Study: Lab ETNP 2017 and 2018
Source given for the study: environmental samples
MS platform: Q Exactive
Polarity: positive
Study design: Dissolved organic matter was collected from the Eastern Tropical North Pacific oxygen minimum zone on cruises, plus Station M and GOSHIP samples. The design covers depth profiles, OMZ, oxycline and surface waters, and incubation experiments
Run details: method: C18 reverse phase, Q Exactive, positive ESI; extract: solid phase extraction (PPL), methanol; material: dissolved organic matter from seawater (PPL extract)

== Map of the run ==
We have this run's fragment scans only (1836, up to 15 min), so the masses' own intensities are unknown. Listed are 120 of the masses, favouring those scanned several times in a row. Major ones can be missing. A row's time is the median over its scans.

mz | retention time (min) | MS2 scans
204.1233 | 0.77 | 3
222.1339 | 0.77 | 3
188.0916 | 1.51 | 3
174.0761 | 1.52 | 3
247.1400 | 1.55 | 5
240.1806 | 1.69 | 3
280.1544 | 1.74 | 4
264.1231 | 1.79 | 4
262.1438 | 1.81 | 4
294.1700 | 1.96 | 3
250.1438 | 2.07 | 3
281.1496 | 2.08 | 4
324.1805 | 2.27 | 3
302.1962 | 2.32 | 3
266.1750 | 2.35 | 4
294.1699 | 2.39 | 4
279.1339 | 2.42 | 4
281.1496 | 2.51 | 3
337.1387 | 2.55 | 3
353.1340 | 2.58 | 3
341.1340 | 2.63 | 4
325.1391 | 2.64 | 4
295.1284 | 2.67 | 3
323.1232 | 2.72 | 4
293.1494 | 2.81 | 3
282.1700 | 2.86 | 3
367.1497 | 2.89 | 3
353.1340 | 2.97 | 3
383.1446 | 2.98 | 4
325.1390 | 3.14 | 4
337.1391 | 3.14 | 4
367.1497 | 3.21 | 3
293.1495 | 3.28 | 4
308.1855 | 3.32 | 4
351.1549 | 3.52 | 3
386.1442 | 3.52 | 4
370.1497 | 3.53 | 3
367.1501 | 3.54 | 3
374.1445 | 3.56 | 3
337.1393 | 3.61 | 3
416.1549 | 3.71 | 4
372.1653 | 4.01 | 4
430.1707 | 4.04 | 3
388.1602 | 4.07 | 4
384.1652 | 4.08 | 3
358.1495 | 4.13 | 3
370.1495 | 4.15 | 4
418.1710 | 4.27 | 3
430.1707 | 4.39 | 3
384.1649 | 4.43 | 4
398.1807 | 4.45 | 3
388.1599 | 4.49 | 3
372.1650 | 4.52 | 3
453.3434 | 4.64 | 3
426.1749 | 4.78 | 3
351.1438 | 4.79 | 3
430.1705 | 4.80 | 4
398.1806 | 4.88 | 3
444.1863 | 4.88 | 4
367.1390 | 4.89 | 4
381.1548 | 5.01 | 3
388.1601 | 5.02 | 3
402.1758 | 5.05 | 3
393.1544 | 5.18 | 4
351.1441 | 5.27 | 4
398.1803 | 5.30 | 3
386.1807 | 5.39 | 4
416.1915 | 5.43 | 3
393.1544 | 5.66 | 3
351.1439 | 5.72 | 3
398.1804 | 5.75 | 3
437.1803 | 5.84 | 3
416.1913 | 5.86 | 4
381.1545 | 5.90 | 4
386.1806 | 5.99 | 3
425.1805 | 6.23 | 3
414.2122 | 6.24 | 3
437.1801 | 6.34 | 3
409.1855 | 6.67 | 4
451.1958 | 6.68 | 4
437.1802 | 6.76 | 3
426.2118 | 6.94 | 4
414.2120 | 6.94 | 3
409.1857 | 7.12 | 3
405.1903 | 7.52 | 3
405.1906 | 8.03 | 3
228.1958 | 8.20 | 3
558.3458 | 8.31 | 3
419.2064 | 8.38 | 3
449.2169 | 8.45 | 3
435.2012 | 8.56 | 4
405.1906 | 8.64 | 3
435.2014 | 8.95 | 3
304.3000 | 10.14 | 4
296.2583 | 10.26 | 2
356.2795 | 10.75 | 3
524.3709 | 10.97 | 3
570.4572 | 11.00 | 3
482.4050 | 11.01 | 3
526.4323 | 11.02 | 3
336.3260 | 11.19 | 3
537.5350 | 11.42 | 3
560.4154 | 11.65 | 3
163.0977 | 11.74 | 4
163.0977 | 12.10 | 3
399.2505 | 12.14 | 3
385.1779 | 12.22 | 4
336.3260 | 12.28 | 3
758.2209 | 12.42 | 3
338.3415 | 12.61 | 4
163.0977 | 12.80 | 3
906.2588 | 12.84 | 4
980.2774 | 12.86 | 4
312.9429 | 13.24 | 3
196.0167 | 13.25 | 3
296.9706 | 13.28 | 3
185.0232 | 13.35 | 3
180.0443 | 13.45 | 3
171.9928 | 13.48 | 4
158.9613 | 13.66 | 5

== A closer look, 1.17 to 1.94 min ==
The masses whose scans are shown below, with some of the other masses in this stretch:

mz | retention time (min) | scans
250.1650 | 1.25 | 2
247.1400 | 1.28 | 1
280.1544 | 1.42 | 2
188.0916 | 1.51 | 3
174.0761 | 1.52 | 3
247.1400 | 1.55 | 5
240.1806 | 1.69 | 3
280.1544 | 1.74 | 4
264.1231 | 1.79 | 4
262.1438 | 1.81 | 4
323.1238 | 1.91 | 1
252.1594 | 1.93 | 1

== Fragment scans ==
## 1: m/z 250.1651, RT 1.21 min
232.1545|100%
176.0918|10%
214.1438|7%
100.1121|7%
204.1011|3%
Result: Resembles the [M+H]+ spectrum of *NC(C=O)C(O)C(O)C(O)CO with * = one 10:1 alkyl chain (m/z 318.2275); the precursor differs by -C5H8. Likely C11H23NO5, observed as [M+H]+. The link is tentative.
Peaks:
- 100.1121 C6H14N+
- 176.0918 C7H14NO4+ (loss of C4H10O)
- 214.1438 C11H20NO3+ (loss of 2 H2O)
- 232.1545 C11H22NO4+ (loss of H2O)

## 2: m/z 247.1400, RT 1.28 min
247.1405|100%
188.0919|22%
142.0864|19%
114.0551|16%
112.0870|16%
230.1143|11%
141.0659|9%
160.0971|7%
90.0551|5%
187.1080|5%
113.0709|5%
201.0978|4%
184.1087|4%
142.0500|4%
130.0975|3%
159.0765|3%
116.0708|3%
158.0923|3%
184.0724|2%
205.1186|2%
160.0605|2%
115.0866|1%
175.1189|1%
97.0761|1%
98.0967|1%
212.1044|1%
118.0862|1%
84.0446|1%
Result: Ion C9H19N4O4+, likely [M+H]+ of C9H18N4O4; structure open.
Peaks:
- 84.0446 C4H6NO+
- 90.0551 C3H8NO2+
- 97.0761 C5H9N2+
- 98.0967 C6H12N+
- 112.0870 C5H10N3+
- 113.0709 C5H9N2O+
- 114.0551 C5H8NO2+
- 115.0866 C5H11N2O+
- 116.0708 C5H10NO2+
- 118.0862 C5H12NO2+
- 130.0975 C5H12N3O+
- 141.0659 C6H9N2O2+
- 142.0500 C6H8NO3+
- 142.0864 C7H12NO2+
- 158.0923 C6H12N3O2+ (loss of C3H7NO2)
- 159.0765 C6H11N2O3+ (loss of C3H8N2O)
- 160.0605 C6H10NO4+ (loss of C3H9N3)
- 160.0971 C7H14NO3+ (loss of C2H5N3O)
- 175.1189 C6H15N4O2+ (loss of C3H4O2)
- 184.1087 C8H14N3O2+ (loss of CH5NO2)
- 187.1080 C8H15N2O3+ (loss of CH4N2O)
- 188.0919 C8H14NO4+ (loss of CH5N3)
- 201.0978 C7H13N4O3+ (loss of C2H6O)
- 205.1186 C8H17N2O4+ (loss of CH2N2)
- 230.1143 C9H16N3O4+ (loss of NH3)
- 247.1405 C9H19N4O4+ precursor
Chance of each structure for C9H18N4O4 [M+H]+:
- CCOC(=O)NC(CCCN=C(N)N)C(=O)O: 11%
- CC(O)C(=O)NC(CCCNC(=N)N)C(=O)O (in silico): 4%
- 3-hydroxypropionyl arginine, N=C(NCCCC(N)C(=O)O)NC(=O)CCO: 4%
- other: 81%

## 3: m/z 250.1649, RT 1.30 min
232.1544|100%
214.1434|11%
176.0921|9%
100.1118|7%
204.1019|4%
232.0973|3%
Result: Ion C11H24NO5+, likely [M+H]+ of C11H23NO5; structure open. Class: Organooxygen compounds.
Peaks:
- 100.1118 C6H14N+
- 176.0921 C7H14NO4+ (loss of C4H10O)
- 214.1434 C11H20NO3+ (loss of 2 H2O)
- 232.1544 C11H22NO4+ (loss of H2O)
Chance of each structure for C11H23NO5 [M+H]+:
- 3,4,5,6-tetrahydroxy-2-(pentylamino)hexanal, CCCCCNC(C=O)C(O)C(O)C(O)CO: 9%
- CC(C)CCNCC1OC(O)(CO)C(O)C1O: 4%
- CC(C)CCNC(C=O)C(O)C(O)C(O)CO (in silico): 3%
- other: 84%

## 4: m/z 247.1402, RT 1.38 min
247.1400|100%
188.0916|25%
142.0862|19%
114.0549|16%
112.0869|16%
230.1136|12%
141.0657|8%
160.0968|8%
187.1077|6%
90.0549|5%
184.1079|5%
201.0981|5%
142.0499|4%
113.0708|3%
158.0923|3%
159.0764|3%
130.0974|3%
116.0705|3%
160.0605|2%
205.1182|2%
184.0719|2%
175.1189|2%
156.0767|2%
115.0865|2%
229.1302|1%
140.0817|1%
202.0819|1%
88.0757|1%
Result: Ion C9H19N4O4+, likely [M+H]+ of C9H18N4O4; structure open.
Peaks:
- 90.0549 C3H8NO2+
- 112.0869 C5H10N3+
- 113.0708 C5H9N2O+
- 114.0549 C5H8NO2+
- 115.0865 C5H11N2O+
- 116.0705 C5H10NO2+
- 130.0974 C5H12N3O+
- 141.0657 C6H9N2O2+
- 142.0499 C6H8NO3+
- 142.0862 C7H12NO2+
- 156.0767 C6H10N3O2+ (loss of C3H9NO2)
- 158.0923 C6H12N3O2+ (loss of C3H7NO2)
- 159.0764 C6H11N2O3+ (loss of C3H8N2O)
- 160.0605 C6H10NO4+ (loss of C3H9N3)
- 160.0968 C7H14NO3+ (loss of C2H5N3O)
- 175.1189 C6H15N4O2+ (loss of C3H4O2)
- 184.0719 C7H10N3O3+
- 184.1079 C8H14N3O2+ (loss of CH5NO2)
- 187.1077 C8H15N2O3+ (loss of CH4N2O)
- 188.0916 C8H14NO4+ (loss of CH5N3)
- 201.0981 C7H13N4O3+ (loss of C2H6O)
- 205.1182 C8H17N2O4+ (loss of CH2N2)
- 229.1302 C9H17N4O3+ (loss of H2O)
- 230.1136 C9H16N3O4+ (loss of NH3)
- 247.1400 C9H19N4O4+ precursor
Chance of each structure for C9H18N4O4 [M+H]+:
- CCOC(=O)NC(CCCN=C(N)N)C(=O)O: 11%
- CC(O)C(=O)NC(CCCNC(=N)N)C(=O)O (in silico): 4%
- 3-hydroxypropionyl arginine, N=C(NCCCC(N)C(=O)O)NC(=O)CCO: 4%
- other: 81%

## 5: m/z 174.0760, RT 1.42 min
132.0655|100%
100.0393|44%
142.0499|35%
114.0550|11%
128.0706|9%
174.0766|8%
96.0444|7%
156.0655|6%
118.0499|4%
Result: Ion C7H12NO4+, likely [M+H]+ of C7H11NO4; structure open.
Peaks:
- 96.0444 C5H6NO+ (loss of C2H6O3)
- 100.0393 C4H6NO2+ (loss of C3H6O2)
- 114.0550 C5H8NO2+ (loss of C2H4O2)
- 128.0706 C6H10NO2+ (loss of CH2O2)
- 132.0655 C5H10NO3+ (loss of C2H2O)
- 142.0499 C6H8NO3+ (loss of CH4O)
- 156.0655 C7H10NO3+ (loss of H2O)
- 174.0766 C7H12NO4+ precursor

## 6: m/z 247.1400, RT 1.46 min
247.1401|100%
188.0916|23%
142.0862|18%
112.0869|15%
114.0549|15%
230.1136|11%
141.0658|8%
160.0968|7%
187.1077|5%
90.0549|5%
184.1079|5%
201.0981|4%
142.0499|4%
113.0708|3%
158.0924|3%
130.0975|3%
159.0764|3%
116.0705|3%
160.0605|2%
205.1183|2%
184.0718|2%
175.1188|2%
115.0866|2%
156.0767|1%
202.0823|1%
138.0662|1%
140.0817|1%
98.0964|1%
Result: Ion C9H19N4O4+, likely [M+H]+ of C9H18N4O4; structure open.
Peaks:
- 90.0549 C3H8NO2+
- 112.0869 C5H10N3+
- 113.0708 C5H9N2O+
- 114.0549 C5H8NO2+
- 115.0866 C5H11N2O+
- 116.0705 C5H10NO2+
- 130.0975 C5H12N3O+
- 138.0662 C6H8N3O+
- 141.0658 C6H9N2O2+
- 142.0499 C6H8NO3+
- 142.0862 C7H12NO2+
- 156.0767 C6H10N3O2+ (loss of C3H9NO2)
- 158.0924 C6H12N3O2+ (loss of C3H7NO2)
- 159.0764 C6H11N2O3+ (loss of C3H8N2O)
- 160.0605 C6H10NO4+ (loss of C3H9N3)
- 160.0968 C7H14NO3+ (loss of C2H5N3O)
- 175.1188 C6H15N4O2+ (loss of C3H4O2)
- 184.0718 C7H10N3O3+
- 184.1079 C8H14N3O2+ (loss of CH5NO2)
- 187.1077 C8H15N2O3+ (loss of CH4N2O)
- 188.0916 C8H14NO4+ (loss of CH5N3)
- 201.0981 C7H13N4O3+ (loss of C2H6O)
- 202.0823 C7H12N3O4+ (loss of C2H7N)
- 205.1183 C8H17N2O4+ (loss of CH2N2)
- 230.1136 C9H16N3O4+ (loss of NH3)
- 247.1401 C9H19N4O4+ precursor
Chance of each structure for C9H18N4O4 [M+H]+:
- CCOC(=O)NC(CCCN=C(N)N)C(=O)O: 11%
- CC(O)C(=O)NC(CCCNC(=N)N)C(=O)O (in silico): 4%
- 3-hydroxypropionyl arginine, N=C(NCCCC(N)C(=O)O)NC(=O)CCO: 4%
- other: 81%

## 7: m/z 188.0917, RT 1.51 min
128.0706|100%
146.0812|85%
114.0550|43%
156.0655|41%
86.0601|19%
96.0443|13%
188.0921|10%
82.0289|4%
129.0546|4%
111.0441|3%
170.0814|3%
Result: Ion formula C8H14NO4+; adduct and structure open.
Peaks:
- 82.0289 C4H4NO+
- 86.0601 C4H8NO+
- 96.0443 C5H6NO+ (loss of C3H8O3)
- 114.0550 C5H8NO2+ (loss of C3H6O2)
- 128.0706 C6H10NO2+ (loss of C2H4O2)
- 146.0812 C6H12NO3+ (loss of C2H2O)
- 156.0655 C7H10NO3+ (loss of CH4O)
- 188.0921 C8H14NO4+ precursor

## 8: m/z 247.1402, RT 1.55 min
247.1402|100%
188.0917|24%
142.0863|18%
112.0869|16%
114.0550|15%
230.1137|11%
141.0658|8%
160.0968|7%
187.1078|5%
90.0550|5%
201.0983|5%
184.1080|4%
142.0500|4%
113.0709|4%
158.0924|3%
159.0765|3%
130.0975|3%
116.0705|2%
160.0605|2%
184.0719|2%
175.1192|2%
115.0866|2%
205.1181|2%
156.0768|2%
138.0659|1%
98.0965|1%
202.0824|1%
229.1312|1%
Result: Ion C9H19N4O4+, likely [M+H]+ of C9H18N4O4; structure open.
Peaks:
- 90.0550 C3H8NO2+
- 112.0869 C5H10N3+
- 113.0709 C5H9N2O+
- 114.0550 C5H8NO2+
- 115.0866 C5H11N2O+
- 116.0705 C5H10NO2+
- 130.0975 C5H12N3O+
- 138.0659 C6H8N3O+
- 141.0658 C6H9N2O2+
- 142.0500 C6H8NO3+
- 142.0863 C7H12NO2+
- 156.0768 C6H10N3O2+ (loss of C3H9NO2)
- 158.0924 C6H12N3O2+ (loss of C3H7NO2)
- 159.0765 C6H11N2O3+ (loss of C3H8N2O)
- 160.0605 C6H10NO4+ (loss of C3H9N3)
- 160.0968 C7H14NO3+ (loss of C2H5N3O)
- 175.1192 C6H15N4O2+ (loss of C3H4O2)
- 184.0719 C7H10N3O3+
- 184.1080 C8H14N3O2+ (loss of CH5NO2)
- 187.1078 C8H15N2O3+ (loss of CH4N2O)
- 188.0917 C8H14NO4+ (loss of CH5N3)
- 201.0983 C7H13N4O3+ (loss of C2H6O)
- 205.1181 C8H17N2O4+ (loss of CH2N2)
- 230.1137 C9H16N3O4+ (loss of NH3)
- 247.1402 C9H19N4O4+ precursor
Chance of each structure for C9H18N4O4 [M+H]+:
- CCOC(=O)NC(CCCN=C(N)N)C(=O)O: 11%
- CC(O)C(=O)NC(CCCNC(=N)N)C(=O)O (in silico): 4%
- 3-hydroxypropionyl arginine, N=C(NCCCC(N)C(=O)O)NC(=O)CCO: 4%
- other: 81%

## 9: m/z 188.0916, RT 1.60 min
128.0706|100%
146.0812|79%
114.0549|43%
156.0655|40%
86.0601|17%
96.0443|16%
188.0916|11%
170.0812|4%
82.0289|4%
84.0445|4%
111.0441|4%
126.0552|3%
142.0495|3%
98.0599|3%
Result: Ion formula C8H14NO4+; adduct and structure open. Class: Organooxygen compounds.
Peaks:
- 82.0289 C4H4NO+
- 86.0601 C4H8NO+
- 96.0443 C5H6NO+ (loss of C3H8O3)
- 114.0549 C5H8NO2+ (loss of C3H6O2)
- 128.0706 C6H10NO2+ (loss of C2H4O2)
- 146.0812 C6H12NO3+ (loss of C2H2O)
- 156.0655 C7H10NO3+ (loss of CH4O)
- 170.0812 C8H12NO3+ (loss of H2O)
- 188.0916 C8H14NO4+ precursor

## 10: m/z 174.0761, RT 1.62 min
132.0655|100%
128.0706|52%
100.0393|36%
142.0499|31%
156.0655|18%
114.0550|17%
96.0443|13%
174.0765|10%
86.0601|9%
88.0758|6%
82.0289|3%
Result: Ion C7H12NO4+, likely [M+H]+ of C7H11NO4; structure open. Class: Carboxylic acids and derivatives.
Peaks:
- 86.0601 C4H8NO+ (loss of C3H4O3)
- 88.0758 C4H10NO+ (loss of C3H2O3)
- 96.0443 C5H6NO+ (loss of C2H6O3)
- 100.0393 C4H6NO2+ (loss of C3H6O2)
- 114.0550 C5H8NO2+ (loss of C2H4O2)
- 128.0706 C6H10NO2+ (loss of CH2O2)
- 132.0655 C5H10NO3+ (loss of C2H2O)
- 142.0499 C6H8NO3+ (loss of CH4O)
- 156.0655 C7H10NO3+ (loss of H2O)
- 174.0765 C7H12NO4+ precursor

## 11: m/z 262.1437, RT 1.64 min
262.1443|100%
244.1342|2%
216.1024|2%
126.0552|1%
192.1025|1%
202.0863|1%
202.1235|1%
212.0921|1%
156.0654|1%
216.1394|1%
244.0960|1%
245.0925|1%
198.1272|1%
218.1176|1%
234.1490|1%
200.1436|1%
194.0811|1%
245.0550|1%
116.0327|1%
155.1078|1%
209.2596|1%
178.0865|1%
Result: Ion formula C15H20NO3+; adduct and structure open.
Peaks:
- 126.0552 C6H8NO2+
- 156.0654 C7H10NO3+
- 178.0865 C10H12NO2+ (loss of C5H8O)
- 192.1025 C11H14NO2+ (loss of C4H6O)
- 194.0811 C10H12NO3+ (loss of C5H8)
- 198.1272 C14H16N+ (loss of CH2O2 + H2O)
- 200.1436 C14H18N+ (loss of CH2O3)
- 202.0863 C12H12NO2+ (loss of C3H8O)
- 202.1235 C13H16NO+ (loss of C2H4O2)
- 216.1024 C13H14NO2+ (loss of C2H6O)
- 218.1176 C13H16NO2+ (loss of C2H4O)
- 234.1490 C14H20NO2+ (loss of CO)
- 244.1342 C15H18NO2+ (loss of H2O)
- 262.1443 C15H20NO3+ precursor

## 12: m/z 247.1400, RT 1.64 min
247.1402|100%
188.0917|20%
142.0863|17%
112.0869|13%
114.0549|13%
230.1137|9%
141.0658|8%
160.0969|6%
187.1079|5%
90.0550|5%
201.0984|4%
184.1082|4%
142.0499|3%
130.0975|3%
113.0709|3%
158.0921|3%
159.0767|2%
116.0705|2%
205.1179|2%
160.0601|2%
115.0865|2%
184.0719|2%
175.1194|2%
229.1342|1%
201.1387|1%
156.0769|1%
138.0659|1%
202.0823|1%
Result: Ion C9H19N4O4+, likely [M+H]+ of C9H18N4O4; structure open. Class: Carboxylic acids and derivatives.
Peaks:
- 90.0550 C3H8NO2+
- 112.0869 C5H10N3+
- 113.0709 C5H9N2O+
- 114.0549 C5H8NO2+
- 115.0865 C5H11N2O+
- 116.0705 C5H10NO2+
- 130.0975 C5H12N3O+
- 138.0659 C6H8N3O+
- 141.0658 C6H9N2O2+
- 142.0499 C6H8NO3+
- 142.0863 C7H12NO2+
- 156.0769 C6H10N3O2+ (loss of C3H9NO2)
- 158.0921 C6H12N3O2+ (loss of C3H7NO2)
- 159.0767 C6H11N2O3+ (loss of C3H8N2O)
- 160.0601 C6H10NO4+ (loss of C3H9N3)
- 160.0969 C7H14NO3+ (loss of C2H5N3O)
- 175.1194 C6H15N4O2+ (loss of C3H4O2)
- 184.0719 C7H10N3O3+
- 184.1082 C8H14N3O2+ (loss of CH5NO2)
- 187.1079 C8H15N2O3+ (loss of CH4N2O)
- 188.0917 C8H14NO4+ (loss of CH5N3)
- 201.0984 C7H13N4O3+ (loss of C2H6O)
- 202.0823 C7H12N3O4+ (loss of C2H7N)
- 205.1179 C8H17N2O4+ (loss of CH2N2)
- 230.1137 C9H16N3O4+ (loss of NH3)
- 247.1402 C9H19N4O4+ precursor
Chance of each structure for C9H18N4O4 [M+H]+:
- CCOC(=O)NC(CCCN=C(N)N)C(=O)O: 11%
- CC(O)C(=O)NC(CCCNC(=N)N)C(=O)O (in silico): 4%
- 3-hydroxypropionyl arginine, N=C(NCCCC(N)C(=O)O)NC(=O)CCO: 4%
- other: 81%

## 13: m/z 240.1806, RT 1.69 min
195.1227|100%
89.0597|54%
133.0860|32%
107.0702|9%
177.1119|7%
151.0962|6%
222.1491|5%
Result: Ion C10H26NO5+, likely [M+NH4]+ of C10H22O5; structure open. Class: Organooxygen compounds.
Peaks:
- 89.0597 C4H9O2+
- 107.0702 C4H11O3+
- 151.0962 C6H15O4+ (loss of C4H11NO)
- 177.1119 C8H17O4+
- 195.1227 C8H19O5+ (loss of C2H7N)
Chance of each structure for C10H22O5 [M+NH4]+:
- 3,6,9,12-Tetraoxatetradecan-1-ol, CCOCCOCCOCCOCCO: 43%
- other: 57%

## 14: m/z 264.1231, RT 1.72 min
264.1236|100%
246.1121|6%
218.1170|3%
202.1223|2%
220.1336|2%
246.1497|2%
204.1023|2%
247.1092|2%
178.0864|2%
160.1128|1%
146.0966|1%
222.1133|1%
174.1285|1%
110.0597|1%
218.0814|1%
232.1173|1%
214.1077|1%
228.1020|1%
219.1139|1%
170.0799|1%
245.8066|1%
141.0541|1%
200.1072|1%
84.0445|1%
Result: Ion formula C14H18NO4+; adduct and structure open.
Peaks:
- 84.0445 C4H6NO+
- 110.0597 C6H8NO+
- 141.0541 C7H9O3+
- 146.0966 C10H12N+
- 160.1128 C11H14N+
- 174.1285 C12H16N+ (loss of C2H2O4)
- 178.0864 C10H12NO2+ (loss of C4H6O2)
- 200.1072 C13H14NO+ (loss of CH2O2 + H2O)
- 202.1223 C13H16NO+ (loss of CH2O3)
- 204.1023 C12H14NO2+ (loss of C2H4O2)
- 214.1077 C10H16NO4+ (loss of C4H2)
- 218.0814 C12H12NO3+ (loss of C2H6O)
- 218.1170 C13H16NO2+ (loss of CH2O2)
- 220.1336 C13H18NO2+ (loss of CO2)
- 222.1133 C12H16NO3+ (loss of C2H2O)
- 228.1020 C14H14NO2+ (loss of 2 H2O)
- 246.1121 C14H16NO3+ (loss of H2O)
- 264.1236 C14H18NO4+ precursor

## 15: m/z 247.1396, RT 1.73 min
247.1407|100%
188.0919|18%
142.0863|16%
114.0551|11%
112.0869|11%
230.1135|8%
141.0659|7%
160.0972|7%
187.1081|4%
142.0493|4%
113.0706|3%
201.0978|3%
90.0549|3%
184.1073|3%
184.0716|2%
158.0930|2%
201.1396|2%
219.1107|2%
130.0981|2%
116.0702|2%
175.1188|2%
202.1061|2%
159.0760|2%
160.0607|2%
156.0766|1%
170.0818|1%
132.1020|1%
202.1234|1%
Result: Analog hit: 3-hydroxybutyroyl arginine | CC(O)CC(=O)NC(=N)NCCCC(N)C(=O)O | [M+H]+ | delta -14.0157 | -CH2. That gives C9H18N4O4 ([M+H]+). The formula is firmer than the structure.
Peaks:
- 90.0549 C3H8NO2+
- 112.0869 C5H10N3+
- 113.0706 C5H9N2O+
- 114.0551 C5H8NO2+
- 116.0702 C5H10NO2+
- 141.0659 C6H9N2O2+
- 142.0493 C6H8NO3+
- 142.0863 C7H12NO2+
- 156.0766 C6H10N3O2+ (loss of C3H9NO2)
- 158.0930 C6H12N3O2+ (loss of C3H7NO2)
- 159.0760 C6H11N2O3+ (loss of C3H8N2O)
- 160.0607 C6H10NO4+ (loss of C3H9N3)
- 170.0818 C8H12NO3+ (loss of CH7N3O)
- 175.1188 C6H15N4O2+ (loss of C3H4O2)
- 184.0716 C7H10N3O3+
- 184.1073 C8H14N3O2+ (loss of CH5NO2)
- 187.1081 C8H15N2O3+ (loss of CH4N2O)
- 188.0919 C8H14NO4+ (loss of CH5N3)
- 201.0978 C7H13N4O3+ (loss of C2H6O)
- 230.1135 C9H16N3O4+ (loss of NH3)
- 247.1407 C9H19N4O4+ precursor

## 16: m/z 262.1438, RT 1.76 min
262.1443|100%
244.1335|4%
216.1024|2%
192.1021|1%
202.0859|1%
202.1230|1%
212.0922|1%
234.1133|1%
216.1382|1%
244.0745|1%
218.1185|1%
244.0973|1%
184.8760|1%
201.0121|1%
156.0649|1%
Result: Ion formula C15H20NO3+; adduct and structure open.
Peaks:
- 156.0649 C7H10NO3+
- 192.1021 C11H14NO2+ (loss of C4H6O)
- 202.0859 C12H12NO2+ (loss of C3H8O)
- 202.1230 C13H16NO+ (loss of C2H4O2)
- 216.1024 C13H14NO2+ (loss of C2H6O)
- 216.1382 C14H18NO+ (loss of CH2O2)
- 218.1185 C13H16NO2+ (loss of C2H4O)
- 234.1133 C13H16NO3+ (loss of C2H4)
- 244.1335 C15H18NO2+ (loss of H2O)
- 262.1443 C15H20NO3+ precursor

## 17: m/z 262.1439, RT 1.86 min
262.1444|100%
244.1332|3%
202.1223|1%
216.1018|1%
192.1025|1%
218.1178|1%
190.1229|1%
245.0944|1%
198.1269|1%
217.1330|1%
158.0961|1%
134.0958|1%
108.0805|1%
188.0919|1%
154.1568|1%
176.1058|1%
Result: Ion formula C15H20NO3+; adduct and structure open.
Peaks:
- 108.0805 C7H10N+
- 134.0958 C9H12N+
- 158.0961 C11H12N+
- 190.1229 C12H16NO+ (loss of C3H4O2)
- 192.1025 C11H14NO2+ (loss of C4H6O)
- 198.1269 C14H16N+ (loss of CH2O2 + H2O)
- 202.1223 C13H16NO+ (loss of C2H4O2)
- 216.1018 C13H14NO2+ (loss of C2H6O)
- 218.1178 C13H16NO2+ (loss of C2H4O)
- 244.1332 C15H18NO2+ (loss of H2O)
- 262.1444 C15H20NO3+ precursor

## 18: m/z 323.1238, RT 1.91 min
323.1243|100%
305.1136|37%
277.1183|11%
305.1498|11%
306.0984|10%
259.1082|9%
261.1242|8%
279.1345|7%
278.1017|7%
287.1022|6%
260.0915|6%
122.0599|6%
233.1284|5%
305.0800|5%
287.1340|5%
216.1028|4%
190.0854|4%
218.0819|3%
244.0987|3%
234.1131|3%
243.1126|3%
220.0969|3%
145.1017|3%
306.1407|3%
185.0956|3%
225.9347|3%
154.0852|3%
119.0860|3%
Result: Ion formula C15H19N2O6+; adduct and structure open.
Peaks:
- 119.0860 C9H11+
- 122.0599 C7H8NO+
- 145.1017 C11H13+
- 185.0956 C13H13O+
- 190.0854 C11H12NO2+
- 216.1028 C13H14NO2+
- 218.0819 C12H12NO3+
- 220.0969 C12H14NO3+
- 233.1284 C13H17N2O2+ (loss of C2H2O4)
- 234.1131 C13H16NO3+ (loss of C2H3NO3)
- 243.1126 C14H15N2O2+ (loss of CH4O4)
- 259.1082 C14H15N2O3+ (loss of CH2O2 + H2O)
- 260.0915 C14H14NO4+ (loss of CH5NO2)
- 261.1242 C14H17N2O3+ (loss of CH2O3)
- 277.1183 C14H17N2O4+ (loss of CH2O2)
- 278.1017 C14H16NO5+ (loss of CH3NO)
- 279.1345 C14H19N2O4+ (loss of CO2)
- 287.1022 C15H15N2O4+ (loss of 2 H2O)
- 305.1136 C15H17N2O5+ (loss of H2O)
- 323.1243 C15H19N2O6+ precursor

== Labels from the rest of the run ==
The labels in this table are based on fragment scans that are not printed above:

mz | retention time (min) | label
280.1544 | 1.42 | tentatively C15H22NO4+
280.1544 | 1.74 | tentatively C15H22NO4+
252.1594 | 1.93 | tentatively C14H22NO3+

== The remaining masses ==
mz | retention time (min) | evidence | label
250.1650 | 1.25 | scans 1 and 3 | probably C11H23NO5 [M+H]+
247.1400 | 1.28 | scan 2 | probably C9H18N4O4 [M+H]+
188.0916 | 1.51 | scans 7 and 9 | C8H14NO4+
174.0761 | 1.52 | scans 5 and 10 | probably C7H11NO4 [M+H]+
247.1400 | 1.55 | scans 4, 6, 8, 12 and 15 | probably C9H18N4O4 [M+H]+
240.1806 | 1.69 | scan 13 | probably C10H22O5 [M+NH4]+
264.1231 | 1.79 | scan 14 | C14H18NO4+
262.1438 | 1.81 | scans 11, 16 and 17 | C15H20NO3+
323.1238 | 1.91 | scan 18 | C15H19N2O6+